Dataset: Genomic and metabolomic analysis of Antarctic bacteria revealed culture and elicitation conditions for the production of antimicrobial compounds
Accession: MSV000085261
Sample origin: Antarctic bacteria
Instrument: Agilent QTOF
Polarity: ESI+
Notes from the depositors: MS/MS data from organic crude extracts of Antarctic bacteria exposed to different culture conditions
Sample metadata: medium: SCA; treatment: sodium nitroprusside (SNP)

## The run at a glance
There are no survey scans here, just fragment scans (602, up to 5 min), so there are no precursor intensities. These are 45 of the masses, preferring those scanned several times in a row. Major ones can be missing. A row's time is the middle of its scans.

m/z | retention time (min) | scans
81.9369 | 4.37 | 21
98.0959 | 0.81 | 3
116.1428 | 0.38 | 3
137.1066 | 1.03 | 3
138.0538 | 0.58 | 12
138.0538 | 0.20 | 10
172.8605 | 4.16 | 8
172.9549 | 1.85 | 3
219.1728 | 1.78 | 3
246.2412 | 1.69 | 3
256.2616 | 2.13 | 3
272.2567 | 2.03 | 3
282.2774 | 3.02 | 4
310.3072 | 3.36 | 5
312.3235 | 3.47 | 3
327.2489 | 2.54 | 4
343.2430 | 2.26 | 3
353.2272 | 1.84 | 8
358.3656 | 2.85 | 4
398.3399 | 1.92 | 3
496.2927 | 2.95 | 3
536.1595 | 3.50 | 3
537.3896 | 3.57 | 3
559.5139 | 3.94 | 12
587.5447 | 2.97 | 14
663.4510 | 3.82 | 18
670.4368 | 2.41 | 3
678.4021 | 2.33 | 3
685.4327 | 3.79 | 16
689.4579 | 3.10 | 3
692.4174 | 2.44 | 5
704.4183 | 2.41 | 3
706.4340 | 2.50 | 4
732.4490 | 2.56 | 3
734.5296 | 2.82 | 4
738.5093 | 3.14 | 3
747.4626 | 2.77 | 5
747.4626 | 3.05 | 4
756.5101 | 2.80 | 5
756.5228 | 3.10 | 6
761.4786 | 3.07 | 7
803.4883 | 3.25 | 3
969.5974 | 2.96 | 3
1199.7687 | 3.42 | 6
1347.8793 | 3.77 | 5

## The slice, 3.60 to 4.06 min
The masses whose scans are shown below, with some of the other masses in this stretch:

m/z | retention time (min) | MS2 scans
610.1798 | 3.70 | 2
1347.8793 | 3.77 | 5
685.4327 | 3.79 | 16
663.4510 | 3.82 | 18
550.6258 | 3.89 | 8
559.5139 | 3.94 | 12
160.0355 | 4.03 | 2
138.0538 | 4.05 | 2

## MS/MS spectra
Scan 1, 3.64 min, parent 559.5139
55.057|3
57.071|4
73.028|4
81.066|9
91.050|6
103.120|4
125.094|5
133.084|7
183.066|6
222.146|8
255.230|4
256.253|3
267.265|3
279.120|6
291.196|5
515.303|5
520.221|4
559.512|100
Composition C34H68N2NaO2+; not identified further. Another ion of the same compound would help confirm this.

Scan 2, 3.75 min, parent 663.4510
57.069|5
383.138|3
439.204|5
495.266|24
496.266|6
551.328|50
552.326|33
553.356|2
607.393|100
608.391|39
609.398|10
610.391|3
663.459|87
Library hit: Tris(2,4-di-tert-butylphenyl)phosphate; C42H63O4P; [M+H]+; CC(C)(C)c1ccc(OP(=O)(Oc2ccc(C(C)(C)C)cc2C(C)(C)C)Oc2ccc(C(C)(C)C)cc2C(C)(C)C)c(C(C)(C)C)c1. (Organic phosphoric acids and derivatives).
Annotated peaks:
383.138 C22H24O4P+
439.204 C26H32O4P+
495.266 C30H40O4P+ (loss of C12H24)
551.328 C34H48O4P+ (loss of C8H16)
607.393 C38H56O4P+ (loss of C4H8)
663.459 C42H64O4P+ precursor

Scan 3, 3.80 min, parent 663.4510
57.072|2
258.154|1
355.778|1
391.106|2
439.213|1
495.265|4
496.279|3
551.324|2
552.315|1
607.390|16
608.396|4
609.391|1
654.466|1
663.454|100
Ion C42H64O4P+, likely [M+H]+ of C42H63O4P; structure open. Likely class: Organic phosphoric acids and derivatives.
Chance of each structure for C42H63O4P [M+H]+:
Tris(2,4-di-tert-butylphenyl)phosphate, CC(C)(C)c1ccc(OP(=O)(Oc2ccc(C(C)(C)C)cc2C(C)(C)C)Oc2ccc(C(C)(C)C)cc2C(C)(C)C)c(C(C)(C)C)c1: 12%
tris(2,5-ditert-butylphenyl) phosphate, CC(C)(C)c1ccc(C(C)(C)C)c(OP(=O)(Oc2cc(C(C)(C)C)ccc2C(C)(C)C)Oc2cc(C(C)(C)C)ccc2C(C)(C)C)c1: 7%
tris(3,5-ditert-butylphenyl) phosphate, CC(C)(C)c1cc(OP(=O)(Oc2cc(C(C)(C)C)cc(C(C)(C)C)c2)Oc2cc(C(C)(C)C)cc(C(C)(C)C)c2)cc(C(C)(C)C)c1: 5%
tris[3,5-di(butan-2-yl)phenyl] phosphate, CCC(C)c1cc(OP(=O)(Oc2cc(C(C)CC)cc(C(C)CC)c2)Oc2cc(C(C)CC)cc(C(C)CC)c2)cc(C(C)CC)c1: 5%
tris(3,4-ditert-butylphenyl) phosphate, CC(C)(C)c1ccc(OP(=O)(Oc2ccc(C(C)(C)C)c(C(C)(C)C)c2)Oc2ccc(C(C)(C)C)c(C(C)(C)C)c2)cc1C(C)(C)C: 4%
none of these: 67%
Annotated peaks:
495.265 C30H40O4P+ (loss of C12H24)
551.324 C34H48O4P+ (loss of C8H16)
607.390 C38H56O4P+ (loss of C4H8)
663.454 C42H64O4P+ precursor

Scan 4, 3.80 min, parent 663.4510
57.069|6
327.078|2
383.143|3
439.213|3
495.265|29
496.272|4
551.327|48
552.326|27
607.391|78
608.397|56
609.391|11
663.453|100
Tris(2,4-di-tert-butylphenyl)phosphate, C42H63O4P, [M+H]+, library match (level 2). SMILES CC(C)(C)c1ccc(OP(=O)(Oc2ccc(C(C)(C)C)cc2C(C)(C)C)Oc2ccc(C(C)(C)C)cc2C(C)(C)C)c(C(C)(C)C)c1. Belongs to Organic acids and derivatives / Organic phosphoric acids and derivatives.
Annotated peaks:
383.143 C22H24O4P+
495.265 C30H40O4P+ (loss of C12H24)
551.327 C34H48O4P+ (loss of C8H16)
607.391 C38H56O4P+ (loss of C4H8)
663.453 C42H64O4P+ precursor

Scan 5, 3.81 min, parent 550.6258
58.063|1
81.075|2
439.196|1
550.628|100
Best ion formula, uncertain: C38H80N+.

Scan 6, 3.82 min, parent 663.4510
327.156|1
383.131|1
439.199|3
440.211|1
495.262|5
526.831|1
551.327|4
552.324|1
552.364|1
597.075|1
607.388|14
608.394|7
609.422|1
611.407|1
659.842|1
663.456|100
Formula C42H63O4P, ion [M+H]+. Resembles Tris(2,4-di-tert-butylphenyl)phosphate (CC(C)(C)c1ccc(OP(=O)(Oc2ccc(C(C)(C)C)cc2C(C)(C)C)Oc2ccc(C(C)(C)C)cc2C(C)(C)C)c(C(C)(C)C)c1) but not peak for peak; possibly an isomer. Belongs to Organic acids and derivatives / Organic phosphoric acids and derivatives.
Annotated peaks:
551.327 C34H48O4P+ (loss of C8H16)
607.388 C38H56O4P+ (loss of C4H8)
663.456 C42H64O4P+ precursor

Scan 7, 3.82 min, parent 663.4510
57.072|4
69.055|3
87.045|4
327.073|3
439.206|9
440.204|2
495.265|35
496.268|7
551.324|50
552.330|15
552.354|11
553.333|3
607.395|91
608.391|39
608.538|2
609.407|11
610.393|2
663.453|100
Putatively Tris(2,4-di-tert-butylphenyl)phosphate (C42H63O4P, [M+H]+): CC(C)(C)c1ccc(OP(=O)(Oc2ccc(C(C)(C)C)cc2C(C)(C)C)Oc2ccc(C(C)(C)C)cc2C(C)(C)C)c(C(C)(C)C)c1. Compound class: Organic acids and derivatives / Organic phosphoric acids and derivatives.
Annotated peaks:
439.206 C26H32O4P+
495.265 C30H40O4P+ (loss of C12H24)
607.395 C38H56O4P+ (loss of C4H8)
663.453 C42H64O4P+ precursor

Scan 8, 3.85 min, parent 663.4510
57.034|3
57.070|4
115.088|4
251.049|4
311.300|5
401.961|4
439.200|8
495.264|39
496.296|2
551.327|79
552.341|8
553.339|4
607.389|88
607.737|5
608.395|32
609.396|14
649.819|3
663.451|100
C42H63O4P, [M+H]+: Tris(2,4-di-tert-butylphenyl)phosphate or an isomer (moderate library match). CC(C)(C)c1ccc(OP(=O)(Oc2ccc(C(C)(C)C)cc2C(C)(C)C)Oc2ccc(C(C)(C)C)cc2C(C)(C)C)c(C(C)(C)C)c1. (Organic acids and derivatives > Organic phosphoric acids and derivatives).
Annotated peaks:
439.200 C26H32O4P+
495.264 C30H40O4P+ (loss of C12H24)
551.327 C34H48O4P+ (loss of C8H16)
553.339 C34H50O4P+ (loss of C8H14)
607.389 C38H56O4P+ (loss of C4H8)
663.451 C42H64O4P+ precursor

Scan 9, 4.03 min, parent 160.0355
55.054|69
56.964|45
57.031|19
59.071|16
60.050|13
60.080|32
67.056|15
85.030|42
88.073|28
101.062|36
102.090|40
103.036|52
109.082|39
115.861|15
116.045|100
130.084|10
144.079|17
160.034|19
Best ion formula, uncertain: C7H7NNaO2+. This scan alone may not settle the call. Much of the strong signal is not assigned to this ion.

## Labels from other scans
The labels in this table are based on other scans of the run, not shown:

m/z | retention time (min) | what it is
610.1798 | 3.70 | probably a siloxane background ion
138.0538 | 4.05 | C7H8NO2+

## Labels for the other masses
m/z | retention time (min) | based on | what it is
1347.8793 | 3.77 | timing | probably [2M+Na]+ of the molecule that gives 663.4510 (putatively Tris(2,4-di-tert-butylphenyl)phosphate), usually a lab contaminant
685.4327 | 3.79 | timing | probably [M+Na]+ of the molecule that gives 663.4510 (putatively Tris(2,4-di-tert-butylphenyl)phosphate), usually a lab contaminant
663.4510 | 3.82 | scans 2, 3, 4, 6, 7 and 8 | putatively Tris(2,4-di-tert-butylphenyl)phosphate, C42H63O4P [M+H]+, usually a lab contaminant
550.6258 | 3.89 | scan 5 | tentatively C38H80N+
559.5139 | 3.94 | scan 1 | probably C34H68N2NaO2+
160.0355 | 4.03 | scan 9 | tentatively C7H7NNaO2+ (the spectrum may be mixed)

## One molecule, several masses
- At 3.82 min, 3 masses probably come from one molecule, putatively Tris(2,4-di-tert-butylphenyl)phosphate (C42H63O4P), usually a lab contaminant: 663.4510 [M+H]+, 685.4327 [M+Na]+ and 1347.8793 [2M+Na]+.